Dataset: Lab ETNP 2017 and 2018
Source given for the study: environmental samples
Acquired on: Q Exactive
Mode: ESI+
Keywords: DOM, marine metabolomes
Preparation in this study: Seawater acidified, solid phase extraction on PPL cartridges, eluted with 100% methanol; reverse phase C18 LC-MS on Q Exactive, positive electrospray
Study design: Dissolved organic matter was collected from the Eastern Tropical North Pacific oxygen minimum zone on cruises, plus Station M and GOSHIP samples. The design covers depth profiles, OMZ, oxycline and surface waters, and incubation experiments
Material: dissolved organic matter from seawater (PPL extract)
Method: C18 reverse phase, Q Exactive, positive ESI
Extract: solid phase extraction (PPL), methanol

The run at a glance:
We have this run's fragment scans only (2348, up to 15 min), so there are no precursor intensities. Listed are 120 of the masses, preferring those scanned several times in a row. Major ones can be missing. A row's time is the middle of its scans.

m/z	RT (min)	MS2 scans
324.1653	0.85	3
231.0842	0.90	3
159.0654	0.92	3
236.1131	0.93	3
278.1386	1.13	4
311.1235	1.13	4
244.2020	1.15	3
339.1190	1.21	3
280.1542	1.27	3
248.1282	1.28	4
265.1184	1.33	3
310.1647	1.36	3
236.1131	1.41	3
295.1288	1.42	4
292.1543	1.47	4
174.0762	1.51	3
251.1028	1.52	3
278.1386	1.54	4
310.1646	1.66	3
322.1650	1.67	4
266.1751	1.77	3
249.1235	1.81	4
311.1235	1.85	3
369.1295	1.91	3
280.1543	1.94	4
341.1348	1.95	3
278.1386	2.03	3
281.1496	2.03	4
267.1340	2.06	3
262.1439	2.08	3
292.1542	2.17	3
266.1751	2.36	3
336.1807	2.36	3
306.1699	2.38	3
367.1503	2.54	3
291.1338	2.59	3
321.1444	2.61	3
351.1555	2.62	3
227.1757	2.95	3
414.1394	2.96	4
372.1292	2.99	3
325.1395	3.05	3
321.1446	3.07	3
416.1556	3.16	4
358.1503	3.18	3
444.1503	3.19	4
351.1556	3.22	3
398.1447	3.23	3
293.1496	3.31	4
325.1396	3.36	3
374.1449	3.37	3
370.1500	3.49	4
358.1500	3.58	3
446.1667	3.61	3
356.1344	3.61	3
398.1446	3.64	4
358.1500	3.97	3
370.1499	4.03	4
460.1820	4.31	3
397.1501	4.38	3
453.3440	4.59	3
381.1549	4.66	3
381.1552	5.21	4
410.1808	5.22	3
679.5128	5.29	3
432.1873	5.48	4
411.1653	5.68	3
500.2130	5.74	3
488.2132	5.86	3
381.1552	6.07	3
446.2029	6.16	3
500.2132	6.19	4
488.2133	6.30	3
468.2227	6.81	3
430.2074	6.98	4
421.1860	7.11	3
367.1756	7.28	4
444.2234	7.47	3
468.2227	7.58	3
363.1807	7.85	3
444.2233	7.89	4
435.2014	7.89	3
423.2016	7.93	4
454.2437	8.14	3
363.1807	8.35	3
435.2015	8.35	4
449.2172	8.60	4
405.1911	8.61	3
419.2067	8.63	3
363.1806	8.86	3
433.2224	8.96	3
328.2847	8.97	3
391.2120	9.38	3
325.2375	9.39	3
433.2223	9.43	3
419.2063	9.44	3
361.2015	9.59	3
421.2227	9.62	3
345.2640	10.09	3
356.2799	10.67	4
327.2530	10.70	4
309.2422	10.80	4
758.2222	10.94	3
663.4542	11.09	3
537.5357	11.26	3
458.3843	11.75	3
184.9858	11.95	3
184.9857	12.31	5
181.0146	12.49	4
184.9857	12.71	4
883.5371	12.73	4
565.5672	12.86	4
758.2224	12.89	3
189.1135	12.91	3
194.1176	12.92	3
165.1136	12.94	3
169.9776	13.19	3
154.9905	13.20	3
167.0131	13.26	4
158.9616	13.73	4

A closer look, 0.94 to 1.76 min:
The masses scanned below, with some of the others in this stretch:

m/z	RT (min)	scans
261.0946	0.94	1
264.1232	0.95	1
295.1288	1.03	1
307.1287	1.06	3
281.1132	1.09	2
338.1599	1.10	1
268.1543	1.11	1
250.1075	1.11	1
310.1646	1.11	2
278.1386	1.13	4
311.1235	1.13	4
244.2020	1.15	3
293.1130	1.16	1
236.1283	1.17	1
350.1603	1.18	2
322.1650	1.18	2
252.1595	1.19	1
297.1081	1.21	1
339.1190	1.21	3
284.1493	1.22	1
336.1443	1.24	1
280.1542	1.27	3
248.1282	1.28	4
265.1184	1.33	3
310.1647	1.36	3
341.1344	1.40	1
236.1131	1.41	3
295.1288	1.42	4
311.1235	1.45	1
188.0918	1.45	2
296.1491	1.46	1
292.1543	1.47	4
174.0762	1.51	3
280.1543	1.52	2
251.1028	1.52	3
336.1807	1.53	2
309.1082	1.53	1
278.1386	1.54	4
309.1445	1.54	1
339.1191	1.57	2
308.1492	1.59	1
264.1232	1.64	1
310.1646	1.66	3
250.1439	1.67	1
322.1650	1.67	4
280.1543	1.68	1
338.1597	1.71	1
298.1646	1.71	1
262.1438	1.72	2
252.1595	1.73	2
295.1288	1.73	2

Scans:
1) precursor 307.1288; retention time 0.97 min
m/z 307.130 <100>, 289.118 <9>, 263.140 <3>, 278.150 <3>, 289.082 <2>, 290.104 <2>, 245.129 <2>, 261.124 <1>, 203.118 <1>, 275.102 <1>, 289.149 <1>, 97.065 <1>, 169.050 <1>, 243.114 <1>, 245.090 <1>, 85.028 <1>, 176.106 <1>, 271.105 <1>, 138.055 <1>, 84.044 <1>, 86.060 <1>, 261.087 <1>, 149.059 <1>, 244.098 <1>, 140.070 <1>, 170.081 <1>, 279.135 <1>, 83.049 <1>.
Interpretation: Tentative composition C15H19N2O5+.
Peak assignments: 307.130: C15H19N2O5+ precursor | 290.104: C15H16NO5+ (loss of NH3) | 289.118: C15H17N2O4+ (loss of H2O) | 279.135: C14H19N2O4+ (loss of CO) | 275.102: C14H15N2O4+ (loss of CH4O) | 263.140: C14H19N2O3+ (loss of CO2) | 261.124: C14H17N2O3+ (loss of CH2O2) | 261.087: C13H13N2O4+ (loss of C2H6O) | 245.129: C14H17N2O2+ (loss of CH2O3) | 244.098: C14H14NO3+ (loss of CH5NO2) | 243.114: C14H15N2O2+ (loss of CH2O2 + H2O) | 203.118: C12H15N2O+ | 176.106: C11H14NO+ | 170.081: C8H12NO3+ | 169.050: C8H9O4+ | 149.059: C9H9O2+ | 140.070: C7H10NO2+ | 138.055: C7H8NO2+ | 97.065: C6H9O+ | 86.060: C4H8NO+ | 85.028: C4H5O2+ | 84.044: C4H6NO+ | 83.049: C5H7O+

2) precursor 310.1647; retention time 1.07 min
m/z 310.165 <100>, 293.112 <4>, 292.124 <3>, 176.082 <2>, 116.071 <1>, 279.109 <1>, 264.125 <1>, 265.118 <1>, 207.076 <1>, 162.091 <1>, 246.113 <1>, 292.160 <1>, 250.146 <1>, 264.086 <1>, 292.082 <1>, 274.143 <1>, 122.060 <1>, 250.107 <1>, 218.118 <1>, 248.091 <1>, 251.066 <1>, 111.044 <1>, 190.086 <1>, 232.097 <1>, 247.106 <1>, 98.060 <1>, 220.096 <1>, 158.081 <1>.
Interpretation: Tentative composition C16H24NO5+. Another ion of the same compound would help confirm this.

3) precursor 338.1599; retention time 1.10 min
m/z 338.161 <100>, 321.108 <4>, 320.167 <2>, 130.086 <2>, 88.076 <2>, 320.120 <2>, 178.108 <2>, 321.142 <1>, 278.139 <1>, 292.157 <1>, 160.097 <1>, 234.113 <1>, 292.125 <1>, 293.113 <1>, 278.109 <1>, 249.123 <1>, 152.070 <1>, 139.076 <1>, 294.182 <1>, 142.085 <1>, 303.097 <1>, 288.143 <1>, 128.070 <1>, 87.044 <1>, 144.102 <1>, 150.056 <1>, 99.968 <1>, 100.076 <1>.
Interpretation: Tentative composition C17H24NO6+.
Peak assignments: 338.161: C17H24NO6+ precursor | 288.143: C13H22NO6+ (loss of C4H2) | 278.139: C15H20NO4+ (loss of C2H4O2) | 234.113: C13H16NO3+ | 178.108: C7H16NO4+ | 160.097: C7H14NO3+ | 152.070: C8H10NO2+ | 150.056: C8H8NO2+ | 144.102: C7H14NO2+ | 139.076: C8H11O2+ | 130.086: C6H12NO2+ | 128.070: C6H10NO2+ | 100.076: C5H10NO+ | 88.076: C4H10NO+ | 87.044: C4H7O2+

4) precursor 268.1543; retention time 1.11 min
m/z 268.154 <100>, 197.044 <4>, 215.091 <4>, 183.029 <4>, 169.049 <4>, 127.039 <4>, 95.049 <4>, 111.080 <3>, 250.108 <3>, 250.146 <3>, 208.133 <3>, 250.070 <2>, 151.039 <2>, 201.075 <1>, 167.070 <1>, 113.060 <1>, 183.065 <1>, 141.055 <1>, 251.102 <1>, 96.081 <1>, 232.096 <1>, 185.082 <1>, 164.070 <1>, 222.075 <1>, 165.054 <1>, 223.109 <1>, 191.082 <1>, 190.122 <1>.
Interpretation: Tentative composition C14H22NO4+.
Peak assignments: 268.154: C14H22NO4+ precursor | 208.133: C12H18NO2+ (loss of C2H4O2) | 185.082: C9H13O4+ (loss of C5H9N) | 183.065: C9H11O4+ (loss of C5H11N) | 169.049: C8H9O4+ (loss of C6H13N) | 167.070: C9H11O3+ | 165.054: C9H9O3+ | 151.039: C8H7O3+ | 141.055: C7H9O3+ | 127.039: C6H7O3+ | 113.060: C6H9O2+ | 111.080: C7H11O+ | 96.081: C6H10N+ | 95.049: C6H7O+

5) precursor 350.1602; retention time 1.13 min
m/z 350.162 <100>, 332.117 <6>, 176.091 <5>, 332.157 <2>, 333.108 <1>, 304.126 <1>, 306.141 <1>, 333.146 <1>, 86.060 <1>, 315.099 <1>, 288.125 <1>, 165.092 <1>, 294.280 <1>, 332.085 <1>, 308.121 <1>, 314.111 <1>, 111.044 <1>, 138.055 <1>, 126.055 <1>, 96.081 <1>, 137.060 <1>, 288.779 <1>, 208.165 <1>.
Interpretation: Tentative composition C18H24NO6+. Another ion of the same compound would help confirm this.

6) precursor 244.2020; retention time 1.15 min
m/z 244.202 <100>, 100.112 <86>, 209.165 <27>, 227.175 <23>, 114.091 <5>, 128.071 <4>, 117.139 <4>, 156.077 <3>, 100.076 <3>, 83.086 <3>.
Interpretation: [M+H]+ of C12H25N3O2; best candidate, uncertain: N'-(6-aminohexyl)hexanediamide, NCCCCCCNC(=O)CCCCC(N)=O.
Candidates for C12H25N3O2 [M+H]+, with the chance of each: N'-(6-aminohexyl)hexanediamide, NCCCCCCNC(=O)CCCCC(N)=O 0.52 | none of these 0.48
Peak assignments: 244.202: C12H26N3O2+ precursor | 227.175: C12H23N2O2+ (loss of NH3) | 209.165: C12H21N2O+ (loss of H2O + NH3) | 128.071: C6H10NO2+ | 117.139: C6H17N2+ | 114.091: C6H12NO+ | 100.112: C6H14N+

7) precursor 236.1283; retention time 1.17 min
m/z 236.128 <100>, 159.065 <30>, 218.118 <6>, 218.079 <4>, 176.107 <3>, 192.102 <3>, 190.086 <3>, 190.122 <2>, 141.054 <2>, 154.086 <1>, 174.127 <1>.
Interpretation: Tentative composition C13H18NO3+.

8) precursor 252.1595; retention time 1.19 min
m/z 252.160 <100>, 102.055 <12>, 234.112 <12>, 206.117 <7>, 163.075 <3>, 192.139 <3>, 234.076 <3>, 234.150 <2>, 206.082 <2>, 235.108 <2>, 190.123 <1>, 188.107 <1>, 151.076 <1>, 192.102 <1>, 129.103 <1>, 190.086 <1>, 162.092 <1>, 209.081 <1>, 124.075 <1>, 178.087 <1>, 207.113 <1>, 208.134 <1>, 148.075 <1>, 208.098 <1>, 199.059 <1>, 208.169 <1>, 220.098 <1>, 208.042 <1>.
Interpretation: Tentative composition C14H22NO3+.
Peak assignments: 252.160: C14H22NO3+ precursor | 208.169: C13H22NO+ (loss of CO2) | 208.134: C12H18NO2+ (loss of C2H4O) | 208.098: C11H14NO3+ (loss of C3H8) | 206.117: C12H16NO2+ (loss of C2H6O) | 192.139: C12H18NO+ (loss of C2H4O2) | 192.102: C11H14NO2+ (loss of C3H8O) | 190.123: C12H16NO+ (loss of C2H6O2) | 190.086: C11H12NO2+ | 188.107: C12H14NO+ | 178.087: C10H12NO2+ (loss of C4H10O) | 163.075: C10H11O2+ (loss of C4H11NO) | 162.092: C10H12NO+ (loss of C4H10O2) | 151.076: C9H11O2+ | 148.075: C9H10NO+ | 124.075: C7H10NO+ | 102.055: C4H8NO2+

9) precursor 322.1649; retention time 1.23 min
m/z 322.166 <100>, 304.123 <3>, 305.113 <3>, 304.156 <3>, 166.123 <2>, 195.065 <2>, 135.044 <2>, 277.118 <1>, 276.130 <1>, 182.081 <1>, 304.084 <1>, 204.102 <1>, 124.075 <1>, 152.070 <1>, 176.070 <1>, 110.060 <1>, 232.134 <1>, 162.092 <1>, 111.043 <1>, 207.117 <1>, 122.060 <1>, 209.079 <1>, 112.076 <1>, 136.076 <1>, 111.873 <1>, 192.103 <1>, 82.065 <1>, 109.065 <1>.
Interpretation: Tentative composition C17H24NO5+.
Peak assignments: 322.166: C17H24NO5+ precursor | 232.134: C14H18NO2+ (loss of C3H6O3) | 207.117: C16H15+ | 204.102: C12H14NO2+ | 195.065: C10H11O4+ | 182.081: C9H12NO3+ | 176.070: C10H10NO2+ | 166.123: C10H16NO+ | 162.092: C10H12NO+ | 152.070: C8H10NO2+ | 136.076: C8H10NO+ | 135.044: C8H7O2+ | 124.075: C7H10NO+ | 122.060: C7H8NO+ | 112.076: C6H10NO+ | 110.060: C6H8NO+ | 109.065: C7H9O+ | 82.065: C5H8N+

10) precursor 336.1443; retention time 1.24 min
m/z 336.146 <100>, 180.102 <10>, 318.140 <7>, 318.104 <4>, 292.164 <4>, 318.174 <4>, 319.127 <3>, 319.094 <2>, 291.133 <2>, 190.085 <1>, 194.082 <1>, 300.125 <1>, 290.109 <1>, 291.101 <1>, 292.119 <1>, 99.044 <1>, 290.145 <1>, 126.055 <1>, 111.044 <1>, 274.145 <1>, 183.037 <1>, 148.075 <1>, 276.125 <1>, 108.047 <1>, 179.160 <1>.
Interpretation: Tentative composition C17H22NO6+. Another ion of the same compound would help confirm this.

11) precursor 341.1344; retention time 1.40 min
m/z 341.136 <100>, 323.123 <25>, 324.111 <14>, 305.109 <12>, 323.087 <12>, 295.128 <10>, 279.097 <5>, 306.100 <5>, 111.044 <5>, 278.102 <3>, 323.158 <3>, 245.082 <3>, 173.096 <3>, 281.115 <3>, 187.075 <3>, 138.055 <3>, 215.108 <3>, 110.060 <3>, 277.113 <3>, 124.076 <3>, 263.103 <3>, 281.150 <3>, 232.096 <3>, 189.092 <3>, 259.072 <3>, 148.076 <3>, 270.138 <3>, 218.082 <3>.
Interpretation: Likely formula C15H20N2O7 ([M+H]+, ion C15H21N2O7+).
Peak assignments: 341.136: C15H21N2O7+ precursor | 323.123: C15H19N2O6+ (loss of H2O) | 295.128: C14H19N2O5+ (loss of CH2O2) | 279.097: C13H15N2O5+ (loss of C2H6O2) | 278.102: C14H16NO5+ (loss of CH5NO2) | 263.103: C13H15N2O4+ (loss of C2H6O3) | 259.072: C13H11N2O4+ | 245.082: C14H13O4+ | 232.096: C13H14NO3+ | 218.082: C12H12NO3+ | 189.092: C12H13O2+ | 187.075: C12H11O2+ | 173.096: C12H13O+ | 148.076: C9H10NO+ | 138.055: C7H8NO2+ | 124.076: C7H10NO+ | 111.044: C6H7O2+ | 110.060: C6H8NO+

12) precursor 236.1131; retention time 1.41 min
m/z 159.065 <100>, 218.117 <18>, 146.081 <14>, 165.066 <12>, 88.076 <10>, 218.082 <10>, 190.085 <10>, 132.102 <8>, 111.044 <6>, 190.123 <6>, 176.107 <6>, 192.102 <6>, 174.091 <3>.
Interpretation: [M+NH4]+ of C9H14O6; best candidate, uncertain: triacetin, CC(=O)OCC(COC(C)=O)OC(C)=O.
Candidates for C9H14O6 [M+NH4]+, with the chance of each: triacetin, CC(=O)OCC(COC(C)=O)OC(C)=O 0.60 | 1,1-diacetyloxypropan-2-yl acetate, CC(=O)OC(C)C(OC(C)=O)OC(C)=O 0.04 | none of these 0.36
Peak assignments: 159.065: C7H11O4+ (loss of C2H7NO2) | 111.044: C6H7O2+

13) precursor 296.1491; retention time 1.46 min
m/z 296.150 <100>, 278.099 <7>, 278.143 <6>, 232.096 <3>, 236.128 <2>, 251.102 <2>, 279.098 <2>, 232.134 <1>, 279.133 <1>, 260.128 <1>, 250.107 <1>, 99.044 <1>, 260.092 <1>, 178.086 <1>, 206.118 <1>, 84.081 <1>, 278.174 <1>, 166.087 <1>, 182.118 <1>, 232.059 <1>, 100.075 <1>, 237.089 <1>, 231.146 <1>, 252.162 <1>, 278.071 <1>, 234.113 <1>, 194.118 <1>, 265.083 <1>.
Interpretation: Ion formula C15H22NO5+; adduct and structure open. Another ion of the same compound would help confirm this.

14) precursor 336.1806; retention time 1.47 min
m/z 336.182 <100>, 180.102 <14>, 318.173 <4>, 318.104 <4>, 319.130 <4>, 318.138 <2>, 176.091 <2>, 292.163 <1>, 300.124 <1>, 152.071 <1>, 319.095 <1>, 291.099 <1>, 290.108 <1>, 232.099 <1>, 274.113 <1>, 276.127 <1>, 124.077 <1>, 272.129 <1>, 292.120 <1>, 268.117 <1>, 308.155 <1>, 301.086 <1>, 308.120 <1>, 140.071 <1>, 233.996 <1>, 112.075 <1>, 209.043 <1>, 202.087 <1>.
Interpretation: Tentative composition C18H26NO5+. A better scan would help confirm this.
Peak assignments: 336.182: C18H26NO5+ precursor | 272.129: C16H18NO3+ | 180.102: C10H14NO2+ | 176.091: C7H14NO4+ | 152.071: C8H10NO2+ | 140.071: C7H10NO2+ | 112.075: C6H10NO+

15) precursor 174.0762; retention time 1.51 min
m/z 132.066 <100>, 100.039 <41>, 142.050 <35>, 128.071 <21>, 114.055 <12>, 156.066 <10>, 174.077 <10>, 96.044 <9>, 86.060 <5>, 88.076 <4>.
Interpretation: Likely formula C7H11NO4 ([M+H]+, ion C7H12NO4+).
Peak assignments: 174.077: C7H12NO4+ precursor | 156.066: C7H10NO3+ (loss of H2O) | 142.050: C6H8NO3+ (loss of CH4O) | 132.066: C5H10NO3+ (loss of C2H2O) | 128.071: C6H10NO2+ (loss of CH2O2) | 114.055: C5H8NO2+ (loss of C2H4O2) | 100.039: C4H6NO2+ (loss of C3H6O2) | 96.044: C5H6NO+ (loss of C2H6O3) | 88.076: C4H10NO+ (loss of C3H2O3) | 86.060: C4H8NO+ (loss of C3H4O3)

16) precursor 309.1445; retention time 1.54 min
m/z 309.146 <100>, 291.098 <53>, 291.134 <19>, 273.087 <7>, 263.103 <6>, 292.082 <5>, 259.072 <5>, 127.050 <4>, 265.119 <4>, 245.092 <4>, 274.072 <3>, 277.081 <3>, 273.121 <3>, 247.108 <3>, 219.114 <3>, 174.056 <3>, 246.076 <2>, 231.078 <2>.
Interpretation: Ion formula C15H21N2O5+; adduct and structure open. A better scan would help confirm this.

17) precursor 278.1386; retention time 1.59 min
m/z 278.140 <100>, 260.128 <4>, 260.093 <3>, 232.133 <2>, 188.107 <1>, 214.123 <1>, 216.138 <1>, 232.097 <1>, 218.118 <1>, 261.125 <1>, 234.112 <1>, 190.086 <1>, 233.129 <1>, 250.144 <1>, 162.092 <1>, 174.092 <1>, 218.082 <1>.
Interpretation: Likely formula C15H19NO4 ([M+H]+, ion C15H20NO4+).
Peak assignments: 278.140: C15H20NO4+ precursor | 260.128: C15H18NO3+ (loss of H2O) | 250.144: C14H20NO3+ (loss of CO) | 234.112: C13H16NO3+ (loss of C2H4O) | 232.133: C14H18NO2+ (loss of CH2O2) | 232.097: C13H14NO3+ (loss of C2H6O) | 218.118: C13H16NO2+ (loss of C2H4O2) | 218.082: C12H12NO3+ (loss of C3H8O) | 216.138: C14H18NO+ (loss of CH2O3) | 214.123: C14H16NO+ (loss of CH2O2 + H2O) | 190.086: C11H12NO2+ (loss of C4H8O2) | 188.107: C12H14NO+ (loss of C3H6O3) | 174.092: C11H12NO+ | 162.092: C10H12NO+

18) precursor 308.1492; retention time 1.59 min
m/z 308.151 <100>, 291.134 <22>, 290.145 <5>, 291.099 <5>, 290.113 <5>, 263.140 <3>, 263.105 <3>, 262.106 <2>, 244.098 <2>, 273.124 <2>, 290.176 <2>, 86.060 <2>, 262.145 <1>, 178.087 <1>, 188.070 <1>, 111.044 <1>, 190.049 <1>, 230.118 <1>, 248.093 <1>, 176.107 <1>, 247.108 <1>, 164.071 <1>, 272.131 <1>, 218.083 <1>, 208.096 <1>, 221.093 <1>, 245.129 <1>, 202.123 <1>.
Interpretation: By mass alone: 111.044 C6H7O2+, 86.060 C4H8NO+. Formula: undetermined. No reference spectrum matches.

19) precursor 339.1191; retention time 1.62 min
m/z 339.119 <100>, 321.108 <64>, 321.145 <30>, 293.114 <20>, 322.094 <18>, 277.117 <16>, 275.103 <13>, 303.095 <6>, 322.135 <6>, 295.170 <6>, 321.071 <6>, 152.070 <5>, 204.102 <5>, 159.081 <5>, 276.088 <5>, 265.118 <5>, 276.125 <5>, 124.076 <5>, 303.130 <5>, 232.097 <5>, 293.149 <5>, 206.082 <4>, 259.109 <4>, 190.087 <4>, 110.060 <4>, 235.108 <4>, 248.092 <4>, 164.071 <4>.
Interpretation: Likely formula C15H18N2O7 ([M+H]+, ion C15H19N2O7+).
Peak assignments: 339.119: C15H19N2O7+ precursor | 321.108: C15H17N2O6+ (loss of H2O) | 293.114: C14H17N2O5+ (loss of CH2O2) | 277.117: C14H17N2O4+ (loss of CH2O3) | 275.103: C14H15N2O4+ (loss of CH2O2 + H2O) | 265.118: C13H17N2O4+ (loss of C2H2O3) | 248.092: C13H14NO4+ (loss of C2H5NO3) | 235.108: C12H15N2O3+ | 232.097: C13H14NO3+ | 206.082: C11H12NO3+ | 204.102: C12H14NO2+ | 190.087: C11H12NO2+ | 164.071: C9H10NO2+ | 159.081: C11H11O+ | 152.070: C8H10NO2+ | 124.076: C7H10NO+ | 110.060: C6H8NO+

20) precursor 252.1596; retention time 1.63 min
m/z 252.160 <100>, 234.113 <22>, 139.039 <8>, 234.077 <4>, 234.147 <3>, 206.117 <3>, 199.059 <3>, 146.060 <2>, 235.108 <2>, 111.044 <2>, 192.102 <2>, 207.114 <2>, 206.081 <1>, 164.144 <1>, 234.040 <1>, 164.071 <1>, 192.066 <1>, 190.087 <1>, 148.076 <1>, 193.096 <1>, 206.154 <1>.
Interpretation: Tentative composition C14H22NO3+.

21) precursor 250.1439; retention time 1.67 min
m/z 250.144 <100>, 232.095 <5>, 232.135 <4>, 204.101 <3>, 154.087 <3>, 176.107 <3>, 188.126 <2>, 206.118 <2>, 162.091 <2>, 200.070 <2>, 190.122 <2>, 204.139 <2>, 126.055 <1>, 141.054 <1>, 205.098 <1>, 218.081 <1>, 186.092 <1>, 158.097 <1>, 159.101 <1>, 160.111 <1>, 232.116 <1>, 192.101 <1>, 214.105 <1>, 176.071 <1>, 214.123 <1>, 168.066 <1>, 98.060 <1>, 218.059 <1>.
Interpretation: Ion formula C14H20NO3+; adduct and structure open. A better scan would help confirm this.

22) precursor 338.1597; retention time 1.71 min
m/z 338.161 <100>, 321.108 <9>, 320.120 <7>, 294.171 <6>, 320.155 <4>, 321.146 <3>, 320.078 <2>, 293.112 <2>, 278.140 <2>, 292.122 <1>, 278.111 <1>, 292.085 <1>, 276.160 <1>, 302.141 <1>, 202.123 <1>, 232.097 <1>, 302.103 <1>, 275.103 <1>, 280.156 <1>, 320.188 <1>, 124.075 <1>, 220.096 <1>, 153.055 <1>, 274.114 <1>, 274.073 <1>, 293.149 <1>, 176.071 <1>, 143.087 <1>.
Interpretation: By mass alone: 153.055 C8H9O3+. Formula: undetermined. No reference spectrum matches.

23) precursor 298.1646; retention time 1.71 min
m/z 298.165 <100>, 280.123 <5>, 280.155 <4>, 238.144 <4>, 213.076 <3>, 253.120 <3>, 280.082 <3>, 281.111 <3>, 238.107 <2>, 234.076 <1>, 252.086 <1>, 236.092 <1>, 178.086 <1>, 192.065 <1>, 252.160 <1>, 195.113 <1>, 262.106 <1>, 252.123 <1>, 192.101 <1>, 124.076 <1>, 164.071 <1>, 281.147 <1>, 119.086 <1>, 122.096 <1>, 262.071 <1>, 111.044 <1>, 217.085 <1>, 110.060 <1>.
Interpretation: Tentative composition C15H24NO5+. A better scan would help confirm this.
Peak assignments: 298.165: C15H24NO5+ precursor | 280.155: C15H22NO4+ (loss of H2O) | 252.160: C14H22NO3+ (loss of CH2O2) | 252.123: C13H18NO4+ (loss of C2H6O) | 238.144: C13H20NO3+ (loss of C2H4O2) | 238.107: C12H16NO4+ (loss of C3H8O) | 236.092: C12H14NO4+ | 213.076: C10H13O5+ (loss of C5H11N) | 192.101: C11H14NO2+ | 178.086: C10H12NO2+ | 164.071: C9H10NO2+ | 124.076: C7H10NO+ | 122.096: C8H12N+ | 119.086: C9H11+ | 111.044: C6H7O2+ | 110.060: C6H8NO+

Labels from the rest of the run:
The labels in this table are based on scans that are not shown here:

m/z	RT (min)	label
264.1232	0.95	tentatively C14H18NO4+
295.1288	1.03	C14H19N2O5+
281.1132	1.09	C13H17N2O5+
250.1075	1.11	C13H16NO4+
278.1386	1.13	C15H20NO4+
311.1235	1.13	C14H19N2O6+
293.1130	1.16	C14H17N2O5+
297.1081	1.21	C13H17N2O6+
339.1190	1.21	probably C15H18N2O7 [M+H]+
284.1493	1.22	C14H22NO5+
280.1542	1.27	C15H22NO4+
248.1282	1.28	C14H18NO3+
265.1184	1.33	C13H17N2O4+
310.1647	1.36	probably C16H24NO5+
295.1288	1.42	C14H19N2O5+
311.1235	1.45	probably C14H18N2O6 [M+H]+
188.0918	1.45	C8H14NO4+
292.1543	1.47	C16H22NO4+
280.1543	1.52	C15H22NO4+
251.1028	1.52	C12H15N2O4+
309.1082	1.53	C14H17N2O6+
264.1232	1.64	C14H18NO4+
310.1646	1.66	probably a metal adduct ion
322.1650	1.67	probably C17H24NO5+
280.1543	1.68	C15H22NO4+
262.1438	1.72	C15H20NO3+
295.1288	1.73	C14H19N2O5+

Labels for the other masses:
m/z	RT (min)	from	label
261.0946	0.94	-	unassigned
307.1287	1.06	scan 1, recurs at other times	tentatively C15H19N2O5+ (perhaps background, or a peak's tail)
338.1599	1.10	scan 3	tentatively C17H24NO6+
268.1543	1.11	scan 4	tentatively C14H22NO4+
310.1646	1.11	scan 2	tentatively C16H24NO5+
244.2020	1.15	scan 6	tentatively N'-(6-aminohexyl)hexanediamide, C12H25N3O2 [M+H]+, usually a lab contaminant
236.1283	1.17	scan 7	tentatively C13H18NO3+
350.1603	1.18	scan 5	tentatively C18H24NO6+
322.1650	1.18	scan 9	tentatively C17H24NO5+
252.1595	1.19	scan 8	tentatively C14H22NO3+
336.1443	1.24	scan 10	tentatively C17H22NO6+
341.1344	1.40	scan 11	probably C15H20N2O7 [M+H]+
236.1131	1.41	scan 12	tentatively triacetin, C9H14O6 [M+NH4]+
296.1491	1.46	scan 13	probably C15H22NO5+
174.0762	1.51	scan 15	probably C7H11NO4 [M+H]+
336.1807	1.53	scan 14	tentatively C18H26NO5+
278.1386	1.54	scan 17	probably C15H19NO4 [M+H]+
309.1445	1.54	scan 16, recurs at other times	probably C15H21N2O5+ (perhaps background, or a peak's tail)
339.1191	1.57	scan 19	probably C15H18N2O7 [M+H]+
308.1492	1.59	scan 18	unassigned
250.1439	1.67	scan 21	probably C14H20NO3+
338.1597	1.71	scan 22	unassigned
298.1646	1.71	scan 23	tentatively C15H24NO5+
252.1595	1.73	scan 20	tentatively C14H22NO3+